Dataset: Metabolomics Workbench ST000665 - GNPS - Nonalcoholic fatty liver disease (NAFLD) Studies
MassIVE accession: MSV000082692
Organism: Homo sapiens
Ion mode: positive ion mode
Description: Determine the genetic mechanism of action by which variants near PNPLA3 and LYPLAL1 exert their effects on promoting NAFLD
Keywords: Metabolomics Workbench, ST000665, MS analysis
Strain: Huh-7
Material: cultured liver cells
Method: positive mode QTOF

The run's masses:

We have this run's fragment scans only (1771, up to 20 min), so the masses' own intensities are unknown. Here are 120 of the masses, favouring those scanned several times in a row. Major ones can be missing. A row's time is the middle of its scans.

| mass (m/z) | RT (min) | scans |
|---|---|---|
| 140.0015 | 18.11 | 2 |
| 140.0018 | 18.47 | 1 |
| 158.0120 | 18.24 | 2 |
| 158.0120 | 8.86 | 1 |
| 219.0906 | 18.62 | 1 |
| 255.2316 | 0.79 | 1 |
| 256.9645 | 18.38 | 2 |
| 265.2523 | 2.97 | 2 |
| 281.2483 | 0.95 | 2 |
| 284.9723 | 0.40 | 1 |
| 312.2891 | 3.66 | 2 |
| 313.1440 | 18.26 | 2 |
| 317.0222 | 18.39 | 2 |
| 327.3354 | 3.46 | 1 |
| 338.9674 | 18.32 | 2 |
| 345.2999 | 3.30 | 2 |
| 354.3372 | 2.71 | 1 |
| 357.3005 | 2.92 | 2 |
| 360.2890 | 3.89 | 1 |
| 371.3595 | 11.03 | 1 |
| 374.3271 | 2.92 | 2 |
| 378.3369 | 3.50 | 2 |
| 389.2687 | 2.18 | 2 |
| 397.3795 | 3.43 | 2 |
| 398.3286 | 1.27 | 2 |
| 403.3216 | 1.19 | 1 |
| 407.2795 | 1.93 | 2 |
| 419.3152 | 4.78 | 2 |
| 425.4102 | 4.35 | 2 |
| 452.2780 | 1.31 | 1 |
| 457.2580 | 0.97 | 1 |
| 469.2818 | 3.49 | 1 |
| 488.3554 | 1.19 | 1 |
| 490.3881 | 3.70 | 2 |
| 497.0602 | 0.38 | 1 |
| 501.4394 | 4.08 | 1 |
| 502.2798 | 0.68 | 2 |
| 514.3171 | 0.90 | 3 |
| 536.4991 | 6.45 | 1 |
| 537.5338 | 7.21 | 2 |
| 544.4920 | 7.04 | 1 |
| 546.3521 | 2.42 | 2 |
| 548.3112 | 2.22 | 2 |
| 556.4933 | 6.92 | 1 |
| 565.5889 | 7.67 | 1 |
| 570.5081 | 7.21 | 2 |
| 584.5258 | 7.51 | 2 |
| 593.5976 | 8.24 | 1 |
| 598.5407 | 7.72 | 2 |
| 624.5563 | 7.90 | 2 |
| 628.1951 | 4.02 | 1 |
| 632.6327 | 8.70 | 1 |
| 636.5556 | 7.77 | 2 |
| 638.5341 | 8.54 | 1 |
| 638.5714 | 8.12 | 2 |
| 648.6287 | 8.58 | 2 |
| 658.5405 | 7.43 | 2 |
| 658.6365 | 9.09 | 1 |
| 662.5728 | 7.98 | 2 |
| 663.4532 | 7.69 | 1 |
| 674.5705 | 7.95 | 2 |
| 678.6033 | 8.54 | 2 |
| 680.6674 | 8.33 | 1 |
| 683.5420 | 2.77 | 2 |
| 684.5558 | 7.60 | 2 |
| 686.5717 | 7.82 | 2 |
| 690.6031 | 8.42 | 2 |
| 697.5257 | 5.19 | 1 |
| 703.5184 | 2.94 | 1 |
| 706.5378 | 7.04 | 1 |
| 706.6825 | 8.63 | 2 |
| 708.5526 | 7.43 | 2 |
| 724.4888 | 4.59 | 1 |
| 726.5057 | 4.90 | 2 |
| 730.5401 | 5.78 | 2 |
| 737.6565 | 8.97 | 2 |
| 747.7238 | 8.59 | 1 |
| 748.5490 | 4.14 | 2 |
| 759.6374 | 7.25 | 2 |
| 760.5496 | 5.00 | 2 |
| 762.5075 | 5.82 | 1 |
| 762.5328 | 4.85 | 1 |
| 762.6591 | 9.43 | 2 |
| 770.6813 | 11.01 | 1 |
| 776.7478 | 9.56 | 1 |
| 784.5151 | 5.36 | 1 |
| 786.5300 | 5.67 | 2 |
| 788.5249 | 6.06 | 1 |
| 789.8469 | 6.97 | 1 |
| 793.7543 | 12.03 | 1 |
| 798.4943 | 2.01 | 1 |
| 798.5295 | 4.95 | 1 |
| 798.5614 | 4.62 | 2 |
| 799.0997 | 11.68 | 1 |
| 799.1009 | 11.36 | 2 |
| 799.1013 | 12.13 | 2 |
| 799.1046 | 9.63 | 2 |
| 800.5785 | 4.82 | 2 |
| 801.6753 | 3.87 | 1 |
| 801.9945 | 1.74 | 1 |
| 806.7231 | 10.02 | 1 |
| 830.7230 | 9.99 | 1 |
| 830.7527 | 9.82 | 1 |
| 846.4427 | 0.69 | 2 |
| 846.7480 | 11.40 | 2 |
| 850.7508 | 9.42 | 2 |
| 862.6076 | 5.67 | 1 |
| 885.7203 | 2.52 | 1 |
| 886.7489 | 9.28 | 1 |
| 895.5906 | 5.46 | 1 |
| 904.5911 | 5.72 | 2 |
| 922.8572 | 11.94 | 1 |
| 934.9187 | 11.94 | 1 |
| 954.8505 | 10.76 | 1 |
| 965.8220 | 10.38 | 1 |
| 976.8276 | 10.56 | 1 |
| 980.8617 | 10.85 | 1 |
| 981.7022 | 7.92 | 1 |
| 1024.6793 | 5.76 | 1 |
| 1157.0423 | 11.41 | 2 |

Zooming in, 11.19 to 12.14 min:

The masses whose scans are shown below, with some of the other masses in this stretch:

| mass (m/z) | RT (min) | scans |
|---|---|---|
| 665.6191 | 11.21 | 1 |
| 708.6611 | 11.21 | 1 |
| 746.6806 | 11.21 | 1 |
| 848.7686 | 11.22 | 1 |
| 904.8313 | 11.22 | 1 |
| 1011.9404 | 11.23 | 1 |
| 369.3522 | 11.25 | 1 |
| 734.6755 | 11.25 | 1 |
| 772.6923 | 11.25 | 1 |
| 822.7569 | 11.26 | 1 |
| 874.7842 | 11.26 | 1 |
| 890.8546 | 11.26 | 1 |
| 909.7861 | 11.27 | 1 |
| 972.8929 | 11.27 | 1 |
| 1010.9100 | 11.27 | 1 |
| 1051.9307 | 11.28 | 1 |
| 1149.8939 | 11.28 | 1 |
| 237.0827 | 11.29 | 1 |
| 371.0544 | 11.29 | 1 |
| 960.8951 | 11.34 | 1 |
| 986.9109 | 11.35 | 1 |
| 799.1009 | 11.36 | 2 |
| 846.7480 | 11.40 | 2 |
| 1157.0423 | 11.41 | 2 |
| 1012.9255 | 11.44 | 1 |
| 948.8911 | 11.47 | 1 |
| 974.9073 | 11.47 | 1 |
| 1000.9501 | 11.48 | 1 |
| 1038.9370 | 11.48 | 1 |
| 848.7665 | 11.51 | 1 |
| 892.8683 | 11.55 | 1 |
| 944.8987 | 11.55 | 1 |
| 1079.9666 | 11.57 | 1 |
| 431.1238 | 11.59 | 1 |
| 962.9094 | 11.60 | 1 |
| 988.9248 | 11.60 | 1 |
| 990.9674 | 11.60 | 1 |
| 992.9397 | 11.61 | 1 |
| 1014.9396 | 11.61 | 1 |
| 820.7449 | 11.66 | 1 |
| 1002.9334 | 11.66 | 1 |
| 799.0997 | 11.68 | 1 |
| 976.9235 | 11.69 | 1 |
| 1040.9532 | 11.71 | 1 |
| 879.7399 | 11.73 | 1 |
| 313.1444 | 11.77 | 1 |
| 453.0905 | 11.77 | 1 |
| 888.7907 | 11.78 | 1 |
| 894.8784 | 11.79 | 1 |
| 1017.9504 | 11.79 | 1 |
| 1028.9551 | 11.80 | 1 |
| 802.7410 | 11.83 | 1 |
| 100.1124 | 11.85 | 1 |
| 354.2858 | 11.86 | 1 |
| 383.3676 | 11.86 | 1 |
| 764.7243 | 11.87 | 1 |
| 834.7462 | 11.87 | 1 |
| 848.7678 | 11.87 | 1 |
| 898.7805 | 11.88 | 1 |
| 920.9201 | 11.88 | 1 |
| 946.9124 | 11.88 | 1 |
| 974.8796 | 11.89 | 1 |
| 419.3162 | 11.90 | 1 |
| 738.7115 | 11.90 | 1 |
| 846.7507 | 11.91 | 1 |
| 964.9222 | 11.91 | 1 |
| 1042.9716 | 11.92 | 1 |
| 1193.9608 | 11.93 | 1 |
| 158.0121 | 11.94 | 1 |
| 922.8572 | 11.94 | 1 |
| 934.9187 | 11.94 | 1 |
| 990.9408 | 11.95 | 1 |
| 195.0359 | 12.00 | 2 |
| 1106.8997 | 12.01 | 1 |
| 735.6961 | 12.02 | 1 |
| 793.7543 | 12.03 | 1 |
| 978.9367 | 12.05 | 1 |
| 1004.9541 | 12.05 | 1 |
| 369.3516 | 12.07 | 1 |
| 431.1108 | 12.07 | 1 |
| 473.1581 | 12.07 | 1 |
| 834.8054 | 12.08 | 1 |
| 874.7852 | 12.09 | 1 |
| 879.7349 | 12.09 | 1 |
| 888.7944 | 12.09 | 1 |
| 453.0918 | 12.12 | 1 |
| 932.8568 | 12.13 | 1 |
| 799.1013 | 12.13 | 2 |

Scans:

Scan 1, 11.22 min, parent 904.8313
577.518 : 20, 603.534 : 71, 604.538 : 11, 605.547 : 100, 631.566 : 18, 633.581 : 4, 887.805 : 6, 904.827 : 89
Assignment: [M+NH4]+ of TG 54:2, C57H106O6 (rule-based lipid annotation).
Peaks:
  904.827 = C57H110NO6+ precursor
  887.805 = C57H107O6+ loss of NH3
  633.581 = C41H77O4+
  631.566 = C41H75O4+
  605.547 = C39H73O4+
  603.534 = C39H71O4+
  577.518 = C37H69O4+

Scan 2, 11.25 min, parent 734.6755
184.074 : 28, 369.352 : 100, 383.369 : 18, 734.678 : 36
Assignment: A weak lead: CE 23:3, C50H84O2, [M+NH4]+. Confidence 0.64.
Peaks:
  734.678 = C50H88NO2+ precursor
  383.369 = C28H47+
  369.352 = C27H45+

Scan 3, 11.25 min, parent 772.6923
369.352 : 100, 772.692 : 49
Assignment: Probably CE 26:5, C53H86O2, as [M+NH4]+. Confidence 0.74.
Peaks:
  772.692 = C53H90NO2+ precursor
  369.352 = C27H45+

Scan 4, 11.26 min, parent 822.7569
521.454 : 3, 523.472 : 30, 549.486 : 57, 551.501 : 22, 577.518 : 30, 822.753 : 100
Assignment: triacylglycerol; TG 48:1; C51H96O6; [M+NH4]+.
Peaks:
  822.753 = C51H100NO6+ precursor
  577.518 = C37H69O4+
  551.501 = C35H67O4+
  549.486 = C35H65O4+
  523.472 = C33H63O4+
  521.454 = C33H61O4+

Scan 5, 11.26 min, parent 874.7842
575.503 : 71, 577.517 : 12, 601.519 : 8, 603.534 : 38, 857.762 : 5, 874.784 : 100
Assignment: [M+NH4]+ of TG 52:3, C55H100O6 (rule-based lipid annotation).
Peaks:
  874.784 = C55H104NO6+ precursor
  857.762 = C55H101O6+ loss of NH3
  603.534 = C39H71O4+
  601.519 = C39H69O4+
  577.517 = C37H69O4+
  575.503 = C37H67O4+

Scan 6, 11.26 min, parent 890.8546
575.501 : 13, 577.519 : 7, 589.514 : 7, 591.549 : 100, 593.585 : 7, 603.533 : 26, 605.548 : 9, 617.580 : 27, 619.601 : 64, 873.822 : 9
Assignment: Best ion formula, uncertain: C57H112NO5+.

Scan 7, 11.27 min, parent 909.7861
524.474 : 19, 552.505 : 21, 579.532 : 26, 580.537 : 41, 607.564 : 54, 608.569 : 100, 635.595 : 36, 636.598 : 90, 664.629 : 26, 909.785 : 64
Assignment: Comes out with scan 1, and the two masses fit one molecule, C57H106O6, as [M+NH4]+ there and [M+Na]+ here. The ion is then C57H106NaO6+.

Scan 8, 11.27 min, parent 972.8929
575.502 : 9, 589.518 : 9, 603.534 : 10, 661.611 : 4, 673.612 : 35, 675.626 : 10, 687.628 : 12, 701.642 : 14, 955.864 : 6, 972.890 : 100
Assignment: triacylglycerol; TG 59:3; C62H114O6; [M+NH4]+.
Peaks:
  972.890 = C62H118NO6+ precursor
  955.864 = C62H115O6+ loss of NH3
  701.642 = C46H85O4+
  687.628 = C45H83O4+
  675.626 = C44H83O4+
  673.612 = C44H81O4+
  661.611 = C43H81O4+
  603.534 = C39H71O4+
  589.518 = C38H69O4+
  575.502 = C37H67O4+

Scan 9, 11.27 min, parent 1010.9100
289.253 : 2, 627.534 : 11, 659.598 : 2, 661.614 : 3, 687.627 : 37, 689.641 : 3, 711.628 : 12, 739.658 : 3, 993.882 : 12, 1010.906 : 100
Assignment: Lipid: TG 62:5 (C65H116O6, [M+NH4]+).
Peaks:
  1010.906 = C65H120NO6+ precursor
  993.882 = C65H117O6+ loss of NH3
  739.658 = C49H87O4+
  711.628 = C47H83O4+
  689.641 = C45H85O4+
  687.627 = C45H83O4+
  661.614 = C43H81O4+
  659.598 = C43H79O4+
  627.534 = C41H71O4+
  289.253 = C20H33O+

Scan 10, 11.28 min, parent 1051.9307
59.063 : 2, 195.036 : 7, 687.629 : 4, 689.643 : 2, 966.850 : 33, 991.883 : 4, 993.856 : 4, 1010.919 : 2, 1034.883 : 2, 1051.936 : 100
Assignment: Best ion formula, uncertain: C67H123N2O6+. Another ion of the same compound would help confirm this. Confidence 0.73.
Peaks:
  1051.936 = C67H123N2O6+ precursor
  1010.919 = C65H120NO6+ loss of C2H3N
  993.856 = C63H113N2O6+ loss of C4H10
  991.883 = C64H115N2O5+ loss of C3H8O
  966.850 = C62H112NO6+ loss of C5H11N

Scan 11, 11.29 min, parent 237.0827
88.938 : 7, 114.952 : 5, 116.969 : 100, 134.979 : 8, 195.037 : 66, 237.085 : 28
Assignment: Reads as inorganic or metal-containing ion. Confidence 0.93.

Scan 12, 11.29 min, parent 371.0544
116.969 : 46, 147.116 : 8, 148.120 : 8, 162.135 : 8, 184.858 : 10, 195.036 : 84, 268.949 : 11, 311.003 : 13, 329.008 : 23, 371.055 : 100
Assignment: Reads as metal adduct ion. This scan alone may not settle the call. Confidence 0.76.

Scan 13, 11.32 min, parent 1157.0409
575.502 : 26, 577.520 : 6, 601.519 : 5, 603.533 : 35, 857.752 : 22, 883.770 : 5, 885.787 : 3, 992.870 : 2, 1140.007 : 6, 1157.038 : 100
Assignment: The ion is C73H138NO8+.

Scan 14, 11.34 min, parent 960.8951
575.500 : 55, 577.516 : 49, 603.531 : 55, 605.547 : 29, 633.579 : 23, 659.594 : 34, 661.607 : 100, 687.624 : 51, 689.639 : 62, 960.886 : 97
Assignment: [M+NH4]+ of TG 58:2, C61H114O6 (rule-based lipid annotation).
Peaks:
  960.886 = C61H118NO6+ precursor
  633.579 = C41H77O4+

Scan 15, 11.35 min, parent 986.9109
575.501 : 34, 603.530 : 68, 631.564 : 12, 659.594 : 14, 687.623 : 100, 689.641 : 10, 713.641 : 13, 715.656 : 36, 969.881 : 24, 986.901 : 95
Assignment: Level 3: TG 60:3 | C63H116O6 | [M+NH4]+. Only the total of carbons and double bonds is known.
Peaks:
  986.901 = C63H120NO6+ precursor
  969.881 = C63H117O6+ loss of NH3
  715.656 = C47H87O4+
  713.641 = C47H85O4+
  689.641 = C45H85O4+
  659.594 = C43H79O4+
  631.564 = C41H75O4+
  575.501 = C37H67O4+

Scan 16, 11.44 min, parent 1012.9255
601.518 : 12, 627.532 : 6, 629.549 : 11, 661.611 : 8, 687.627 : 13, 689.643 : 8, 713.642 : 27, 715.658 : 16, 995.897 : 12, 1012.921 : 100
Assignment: [M+NH4]+ of TG 62:4, C65H118O6 (rule-based lipid annotation).
Peaks:
  1012.921 = C65H122NO6+ precursor
  995.897 = C65H119O6+ loss of NH3
  715.658 = C47H87O4+
  713.642 = C47H85O4+
  689.643 = C45H85O4+
  687.627 = C45H83O4+
  661.611 = C43H81O4+
  629.549 = C41H73O4+
  627.532 = C41H71O4+
  601.518 = C39H69O4+

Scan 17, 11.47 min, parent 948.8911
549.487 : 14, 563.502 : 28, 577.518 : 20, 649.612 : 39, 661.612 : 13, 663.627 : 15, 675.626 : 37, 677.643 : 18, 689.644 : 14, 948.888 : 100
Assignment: Level 3: TG 57:1 | C60H114O6 | [M+NH4]+.
Peaks:
  948.888 = C60H118NO6+ precursor
  689.644 = C45H85O4+
  677.643 = C44H85O4+
  675.626 = C44H83O4+
  663.627 = C43H83O4+
  661.612 = C43H81O4+
  649.612 = C42H81O4+
  577.518 = C37H69O4+
  563.502 = C36H67O4+
  549.487 = C35H65O4+

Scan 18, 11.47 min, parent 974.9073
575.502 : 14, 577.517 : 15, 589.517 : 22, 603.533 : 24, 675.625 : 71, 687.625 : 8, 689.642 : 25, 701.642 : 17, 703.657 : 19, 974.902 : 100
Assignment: triacylglycerol; TG 59:2; C62H116O6; [M+NH4]+.
Peaks:
  974.902 = C62H120NO6+ precursor
  703.657 = C46H87O4+
  701.642 = C46H85O4+
  689.642 = C45H85O4+
  687.625 = C45H83O4+
  603.533 = C39H71O4+
  589.517 = C38H69O4+
  577.517 = C37H69O4+
  575.502 = C37H67O4+

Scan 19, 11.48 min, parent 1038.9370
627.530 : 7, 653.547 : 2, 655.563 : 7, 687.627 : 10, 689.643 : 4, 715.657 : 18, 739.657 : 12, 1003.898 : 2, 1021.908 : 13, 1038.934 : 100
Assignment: Neutral losses: NH3 to 1021.908, H2O + NH3 to 1003.898. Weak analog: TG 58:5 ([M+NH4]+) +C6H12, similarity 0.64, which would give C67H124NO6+.

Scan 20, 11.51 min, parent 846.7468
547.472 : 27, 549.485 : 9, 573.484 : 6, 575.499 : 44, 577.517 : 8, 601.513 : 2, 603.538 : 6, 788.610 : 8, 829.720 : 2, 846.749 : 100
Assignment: The ion is C53H100NO6+.

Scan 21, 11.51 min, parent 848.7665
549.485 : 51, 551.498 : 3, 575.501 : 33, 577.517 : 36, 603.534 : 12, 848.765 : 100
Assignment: triacylglycerol; TG 50:2; C53H98O6; [M+NH4]+.
Peaks:
  848.765 = C53H102NO6+ precursor
  603.534 = C39H71O4+
  577.517 = C37H69O4+
  575.501 = C37H67O4+
  549.485 = C35H65O4+

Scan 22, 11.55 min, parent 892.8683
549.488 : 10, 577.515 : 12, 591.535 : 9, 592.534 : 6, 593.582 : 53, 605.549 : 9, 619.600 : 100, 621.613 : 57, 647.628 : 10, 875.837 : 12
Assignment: Best ion formula, uncertain: C57H114NO5+. This scan alone may not settle the call.

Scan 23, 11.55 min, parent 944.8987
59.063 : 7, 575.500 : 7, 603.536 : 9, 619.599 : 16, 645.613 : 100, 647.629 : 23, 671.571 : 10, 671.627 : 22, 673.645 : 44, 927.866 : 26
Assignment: Best ion formula, uncertain: C61H118NO5+. Another ion of the same compound would help confirm this.

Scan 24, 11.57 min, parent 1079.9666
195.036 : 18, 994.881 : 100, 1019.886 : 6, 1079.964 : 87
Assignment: Best ion formula, uncertain: C69H127N2O6+. Another ion of the same compound would help confirm this. Confidence 0.69.
Peaks:
  1079.964 = C69H127N2O6+ precursor
  994.881 = C64H116NO6+ loss of C5H11N

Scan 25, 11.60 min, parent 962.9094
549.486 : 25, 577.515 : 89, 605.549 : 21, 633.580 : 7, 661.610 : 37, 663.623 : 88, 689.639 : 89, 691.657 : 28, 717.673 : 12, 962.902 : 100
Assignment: [M+NH4]+ of TG 58:1, C61H116O6 (rule-based lipid annotation).
Peaks:
  962.902 = C61H120NO6+ precursor
  717.673 = C47H89O4+
  691.657 = C45H87O4+
  661.610 = C43H81O4+
  633.580 = C41H77O4+
  605.549 = C39H73O4+
  549.486 = C35H65O4+

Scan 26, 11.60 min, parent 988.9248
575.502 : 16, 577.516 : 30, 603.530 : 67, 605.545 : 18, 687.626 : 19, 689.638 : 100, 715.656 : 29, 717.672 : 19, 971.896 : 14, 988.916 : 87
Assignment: [M+NH4]+ of TG 60:2, C63H118O6 (rule-based lipid annotation).
Peaks:
  988.916 = C63H122NO6+ precursor
  971.896 = C63H119O6+ loss of NH3
  687.626 = C45H83O4+
  577.516 = C37H69O4+
  575.502 = C37H67O4+

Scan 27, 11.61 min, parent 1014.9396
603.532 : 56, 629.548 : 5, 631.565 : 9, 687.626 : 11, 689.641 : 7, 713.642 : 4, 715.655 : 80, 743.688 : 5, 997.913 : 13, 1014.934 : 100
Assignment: triacylglycerol; TG 62:3; C65H120O6; [M+NH4]+.
Peaks:
  1014.934 = C65H124NO6+ precursor
  997.913 = C65H121O6+ loss of NH3
  743.688 = C49H91O4+
  713.642 = C47H85O4+
  689.641 = C45H85O4+
  687.626 = C45H83O4+
  631.565 = C41H75O4+
  629.548 = C41H73O4+
  603.532 = C39H71O4+

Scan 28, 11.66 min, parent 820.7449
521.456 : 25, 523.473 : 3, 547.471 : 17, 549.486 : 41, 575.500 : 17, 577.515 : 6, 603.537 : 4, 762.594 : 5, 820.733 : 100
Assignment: C51H98NO6+; most likely C51H94O6 as [M+NH4]+. No structure assigned. Confidence 0.96. Likely class: Glycerolipids.
Peaks:
  820.733 = C51H98NO6+ precursor
  603.537 = C39H71O4+
  549.486 = C35H65O4+
  547.471 = C35H63O4+
  523.473 = C33H63O4+
  521.456 = C33H61O4+

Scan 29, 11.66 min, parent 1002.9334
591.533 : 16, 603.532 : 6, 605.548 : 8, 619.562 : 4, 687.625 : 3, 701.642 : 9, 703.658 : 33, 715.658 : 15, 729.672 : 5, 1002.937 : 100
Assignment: C64H124NO6+; most likely C64H120O6 as [M+NH4]+. No structure assigned. Confidence 0.97. Likely class: Glycerolipids.
Peaks:
  1002.937 = C64H124NO6+ precursor
  729.672 = C48H89O4+
  715.658 = C47H87O4+
  703.658 = C46H87O4+
  701.642 = C46H85O4+
  687.625 = C45H83O4+
  605.548 = C39H73O4+
  603.532 = C39H71O4+
  591.533 = C38H71O4+

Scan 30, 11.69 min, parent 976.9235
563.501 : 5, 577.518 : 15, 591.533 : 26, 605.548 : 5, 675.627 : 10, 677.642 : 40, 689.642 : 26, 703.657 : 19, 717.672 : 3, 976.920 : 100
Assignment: [M+NH4]+ of TG 59:1, C62H118O6 (rule-based lipid annotation).
Peaks:
  976.920 = C62H122NO6+ precursor
  717.672 = C47H89O4+
  703.657 = C46H87O4+
  689.642 = C45H85O4+
  677.642 = C44H85O4+
  675.627 = C44H83O4+
  605.548 = C39H73O4+
  591.533 = C38H71O4+
  577.518 = C37H69O4+
  563.501 = C36H67O4+

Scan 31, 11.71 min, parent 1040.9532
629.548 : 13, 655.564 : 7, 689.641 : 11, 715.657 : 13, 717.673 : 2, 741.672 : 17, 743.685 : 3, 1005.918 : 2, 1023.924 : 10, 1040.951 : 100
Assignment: Neutral losses: NH3 to 1023.924, H2O + NH3 to 1005.918. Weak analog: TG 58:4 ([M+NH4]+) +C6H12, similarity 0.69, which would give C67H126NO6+.

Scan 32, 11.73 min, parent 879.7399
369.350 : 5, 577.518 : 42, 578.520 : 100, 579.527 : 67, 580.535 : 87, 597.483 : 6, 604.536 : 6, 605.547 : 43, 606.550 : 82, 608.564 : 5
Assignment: Best ion formula, uncertain: C55H100NaO6+. Another ion of the same compound would help confirm this.

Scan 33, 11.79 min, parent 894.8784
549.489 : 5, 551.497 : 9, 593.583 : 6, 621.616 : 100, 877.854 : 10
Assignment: Neutral losses: NH3 to 877.854. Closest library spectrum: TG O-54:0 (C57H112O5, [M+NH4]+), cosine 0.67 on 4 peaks; too weak to name it.

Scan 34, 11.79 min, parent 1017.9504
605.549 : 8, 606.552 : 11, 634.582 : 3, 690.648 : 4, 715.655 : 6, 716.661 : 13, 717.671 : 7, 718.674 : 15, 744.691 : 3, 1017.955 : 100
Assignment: Best ion formula, uncertain: C64H125N2O6+. Another ion of the same compound would help confirm this. Confidence 0.76.
Peaks:
  1017.955 = C64H125N2O6+ precursor
  744.691 = C48H90NO4+
  718.674 = C46H88NO4+
  717.671 = C42H89N2O6+
  716.661 = C46H86NO4+
  715.655 = C42H87N2O6+

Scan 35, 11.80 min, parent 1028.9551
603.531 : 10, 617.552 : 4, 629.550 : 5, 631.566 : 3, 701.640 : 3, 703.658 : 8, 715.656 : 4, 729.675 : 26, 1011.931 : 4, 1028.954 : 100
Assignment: C66H126NO6+; most likely C66H122O6 as [M+NH4]+. No structure assigned. Confidence 0.90.
Peaks:
  1028.954 = C66H126NO6+ precursor
  1011.931 = C66H123O6+ loss of NH3
  729.675 = C48H89O4+
  715.656 = C47H87O4+
  703.658 = C46H87O4+
  631.566 = C41H75O4+
  629.550 = C41H73O4+
  617.552 = C40H73O4+

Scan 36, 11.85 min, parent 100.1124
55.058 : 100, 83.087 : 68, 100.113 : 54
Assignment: The ion is C6H14N+.

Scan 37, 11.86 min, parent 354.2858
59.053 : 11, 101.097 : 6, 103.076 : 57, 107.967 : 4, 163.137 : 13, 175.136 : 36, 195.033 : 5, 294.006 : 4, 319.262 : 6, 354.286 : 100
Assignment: Best ion formula, uncertain: C17H40NO6+. Confidence 0.86.
Peaks:
  354.286 = C17H40NO6+ precursor
  175.136 = C12H17N+•
  163.137 = C11H17N+•
  103.076 = C5H11O2+
  101.097 = C6H13O+

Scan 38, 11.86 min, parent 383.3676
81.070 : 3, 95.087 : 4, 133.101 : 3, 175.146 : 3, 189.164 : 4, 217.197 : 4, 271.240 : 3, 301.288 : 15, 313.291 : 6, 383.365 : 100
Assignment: By mass alone: 133.101 C10H13+, 81.070 C6H9+. Tentative formulas, best first: C28H47+, score 0.32.

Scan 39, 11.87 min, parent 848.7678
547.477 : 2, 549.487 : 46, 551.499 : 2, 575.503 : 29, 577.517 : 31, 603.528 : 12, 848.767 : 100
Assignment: Lipid: TG 50:2 (C53H98O6, [M+NH4]+).
Peaks:
  848.767 = C53H102NO6+ precursor
  577.517 = C37H69O4+
  575.503 = C37H67O4+
  549.487 = C35H65O4+

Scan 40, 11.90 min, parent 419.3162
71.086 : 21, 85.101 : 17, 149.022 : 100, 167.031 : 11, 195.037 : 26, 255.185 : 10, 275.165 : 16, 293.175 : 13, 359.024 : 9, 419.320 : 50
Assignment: By mass alone: 85.101 C6H13+, 71.086 C5H11+.

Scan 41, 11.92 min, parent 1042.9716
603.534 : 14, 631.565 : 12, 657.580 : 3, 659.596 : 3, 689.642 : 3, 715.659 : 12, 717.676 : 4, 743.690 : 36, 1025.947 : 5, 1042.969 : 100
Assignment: Best ion formula, uncertain: C67H128NO6+.
Peaks:
  1042.969 = C67H128NO6+ precursor
  1025.947 = C67H125O6+ loss of NH3
  743.690 = C49H91O4+
  717.676 = C47H89O4+
  715.659 = C47H87O4+
  689.642 = C45H85O4+
  659.596 = C43H79O4+
  657.580 = C43H77O4+
  631.565 = C41H75O4+
  603.534 = C39H71O4+

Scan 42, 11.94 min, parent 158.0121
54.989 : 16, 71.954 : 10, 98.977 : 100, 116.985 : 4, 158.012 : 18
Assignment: Reads as inorganic or metal-containing ion. Confidence 0.80.

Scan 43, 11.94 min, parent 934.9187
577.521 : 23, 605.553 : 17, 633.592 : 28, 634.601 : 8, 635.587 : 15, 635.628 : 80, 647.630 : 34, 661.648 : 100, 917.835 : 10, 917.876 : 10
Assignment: C60H120NO5+; most likely C60H116O5 as [M+NH4]+. No structure assigned. Confidence 0.71.
Peaks:
  661.648 = C44H85O3+
  647.630 = C43H83O3+

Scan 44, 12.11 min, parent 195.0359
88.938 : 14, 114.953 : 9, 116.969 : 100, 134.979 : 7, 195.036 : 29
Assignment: Reads as inorganic or metal-containing ion. Confidence 0.80.

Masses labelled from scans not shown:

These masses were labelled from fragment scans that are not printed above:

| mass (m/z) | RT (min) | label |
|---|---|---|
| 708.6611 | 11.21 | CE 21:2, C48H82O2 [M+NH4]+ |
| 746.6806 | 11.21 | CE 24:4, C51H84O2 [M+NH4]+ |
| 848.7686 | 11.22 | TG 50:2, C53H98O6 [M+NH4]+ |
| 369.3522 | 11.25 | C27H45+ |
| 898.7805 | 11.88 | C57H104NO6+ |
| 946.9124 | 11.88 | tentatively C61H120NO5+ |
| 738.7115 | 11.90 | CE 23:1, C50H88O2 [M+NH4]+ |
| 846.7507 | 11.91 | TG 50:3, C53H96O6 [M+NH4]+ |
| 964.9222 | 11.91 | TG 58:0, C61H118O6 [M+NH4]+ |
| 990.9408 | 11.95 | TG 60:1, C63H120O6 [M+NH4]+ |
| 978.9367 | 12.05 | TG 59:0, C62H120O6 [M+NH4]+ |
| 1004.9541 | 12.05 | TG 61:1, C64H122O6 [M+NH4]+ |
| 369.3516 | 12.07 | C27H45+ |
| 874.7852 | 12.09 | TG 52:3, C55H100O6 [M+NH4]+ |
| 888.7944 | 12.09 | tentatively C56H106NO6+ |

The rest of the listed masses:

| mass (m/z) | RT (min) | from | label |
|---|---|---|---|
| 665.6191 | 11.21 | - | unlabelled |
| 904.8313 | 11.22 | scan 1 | TG 54:2, C57H106O6 [M+NH4]+ |
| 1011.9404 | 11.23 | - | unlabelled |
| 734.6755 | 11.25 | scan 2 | tentatively CE 23:3, C50H84O2 [M+NH4]+ |
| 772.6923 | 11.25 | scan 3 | likely CE 26:5, C53H86O2 [M+NH4]+ |
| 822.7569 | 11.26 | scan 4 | TG 48:1, C51H96O6 [M+NH4]+ |
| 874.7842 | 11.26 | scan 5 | TG 52:3, C55H100O6 [M+NH4]+ |
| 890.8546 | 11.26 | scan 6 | tentatively C57H112NO5+ |
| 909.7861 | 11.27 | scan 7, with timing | probably [M+Na]+ of the molecule that gives 904.8313 (TG 54:2) |
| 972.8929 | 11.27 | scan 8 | TG 59:3, C62H114O6 [M+NH4]+ |
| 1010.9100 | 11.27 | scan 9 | TG 62:5, C65H116O6 [M+NH4]+ |
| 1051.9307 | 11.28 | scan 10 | tentatively C67H123N2O6+ |
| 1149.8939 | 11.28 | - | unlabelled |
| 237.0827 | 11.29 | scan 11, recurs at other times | probably an inorganic or metal-containing ion (perhaps background, or a peak's tail) |
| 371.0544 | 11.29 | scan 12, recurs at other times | probably a metal adduct ion (perhaps background, or a peak's tail) |
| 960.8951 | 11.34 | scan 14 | TG 58:2, C61H114O6 [M+NH4]+ |
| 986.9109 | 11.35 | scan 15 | TG 60:3, C63H116O6 [M+NH4]+ |
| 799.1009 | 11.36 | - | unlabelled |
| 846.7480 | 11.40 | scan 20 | probably C53H100NO6+ |
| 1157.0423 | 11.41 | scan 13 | probably C73H138NO8+ |
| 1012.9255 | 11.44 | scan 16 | TG 62:4, C65H118O6 [M+NH4]+ |
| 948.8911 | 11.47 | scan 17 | TG 57:1, C60H114O6 [M+NH4]+ |
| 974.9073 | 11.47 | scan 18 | TG 59:2, C62H116O6 [M+NH4]+ |
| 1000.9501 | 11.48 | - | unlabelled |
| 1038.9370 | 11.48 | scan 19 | unlabelled |
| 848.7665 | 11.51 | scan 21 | TG 50:2, C53H98O6 [M+NH4]+ |
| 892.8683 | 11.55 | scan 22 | tentatively C57H114NO5+ |
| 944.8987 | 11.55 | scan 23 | tentatively C61H118NO5+ |
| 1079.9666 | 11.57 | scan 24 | tentatively C69H127N2O6+ |
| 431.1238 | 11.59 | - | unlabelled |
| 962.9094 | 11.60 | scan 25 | TG 58:1, C61H116O6 [M+NH4]+ |
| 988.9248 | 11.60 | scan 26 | TG 60:2, C63H118O6 [M+NH4]+ |
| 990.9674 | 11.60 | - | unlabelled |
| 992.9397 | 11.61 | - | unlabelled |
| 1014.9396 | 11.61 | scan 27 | TG 62:3, C65H120O6 [M+NH4]+ |
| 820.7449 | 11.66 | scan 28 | probably C51H94O6 [M+NH4]+ |
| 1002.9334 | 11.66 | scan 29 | probably C64H120O6 [M+NH4]+ |
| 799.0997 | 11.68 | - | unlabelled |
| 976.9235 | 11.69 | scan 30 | TG 59:1, C62H118O6 [M+NH4]+ |
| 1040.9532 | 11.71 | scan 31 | unlabelled |
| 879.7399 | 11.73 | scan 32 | tentatively C55H100NaO6+ |
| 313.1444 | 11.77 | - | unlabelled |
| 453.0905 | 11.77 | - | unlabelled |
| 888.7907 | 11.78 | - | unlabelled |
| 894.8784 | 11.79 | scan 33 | unlabelled |
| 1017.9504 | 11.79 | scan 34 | tentatively C64H125N2O6+ |
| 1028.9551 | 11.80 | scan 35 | probably C66H122O6 [M+NH4]+ |
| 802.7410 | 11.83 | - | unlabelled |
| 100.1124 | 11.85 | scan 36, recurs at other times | probably C6H14N+ (perhaps background, or a peak's tail) |
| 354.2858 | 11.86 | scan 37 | tentatively C17H40NO6+ |
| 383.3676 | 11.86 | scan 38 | unlabelled |
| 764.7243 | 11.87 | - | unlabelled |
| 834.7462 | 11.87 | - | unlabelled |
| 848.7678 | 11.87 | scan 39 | TG 50:2, C53H98O6 [M+NH4]+ |
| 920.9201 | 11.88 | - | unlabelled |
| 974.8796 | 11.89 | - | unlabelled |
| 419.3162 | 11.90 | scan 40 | unlabelled |
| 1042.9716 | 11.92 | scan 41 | tentatively C67H128NO6+ |
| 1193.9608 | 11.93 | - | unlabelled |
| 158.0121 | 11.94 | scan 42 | probably an inorganic or metal-containing ion |
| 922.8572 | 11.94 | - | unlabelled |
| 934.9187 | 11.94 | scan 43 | probably C60H116O5 [M+NH4]+ |
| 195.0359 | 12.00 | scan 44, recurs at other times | probably an inorganic or metal-containing ion (perhaps background, or a peak's tail) |
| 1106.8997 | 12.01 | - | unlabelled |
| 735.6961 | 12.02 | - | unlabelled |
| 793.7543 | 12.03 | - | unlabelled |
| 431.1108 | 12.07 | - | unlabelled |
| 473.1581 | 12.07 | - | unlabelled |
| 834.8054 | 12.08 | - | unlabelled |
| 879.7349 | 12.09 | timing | probably [M+Na]+ of the molecule that gives 874.7852 (TG 52:3) |
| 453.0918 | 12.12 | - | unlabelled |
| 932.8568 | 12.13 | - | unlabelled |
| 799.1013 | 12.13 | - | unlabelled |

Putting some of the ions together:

- At 11.22 min, 2 masses probably come from one molecule, TG 54:2 (C57H106O6): 904.8313 [M+NH4]+ and 909.7861 [M+Na]+.
- At 12.09 min, 2 masses probably come from one molecule, TG 52:3 (C55H100O6): 874.7852 [M+NH4]+ and 879.7349 [M+Na]+.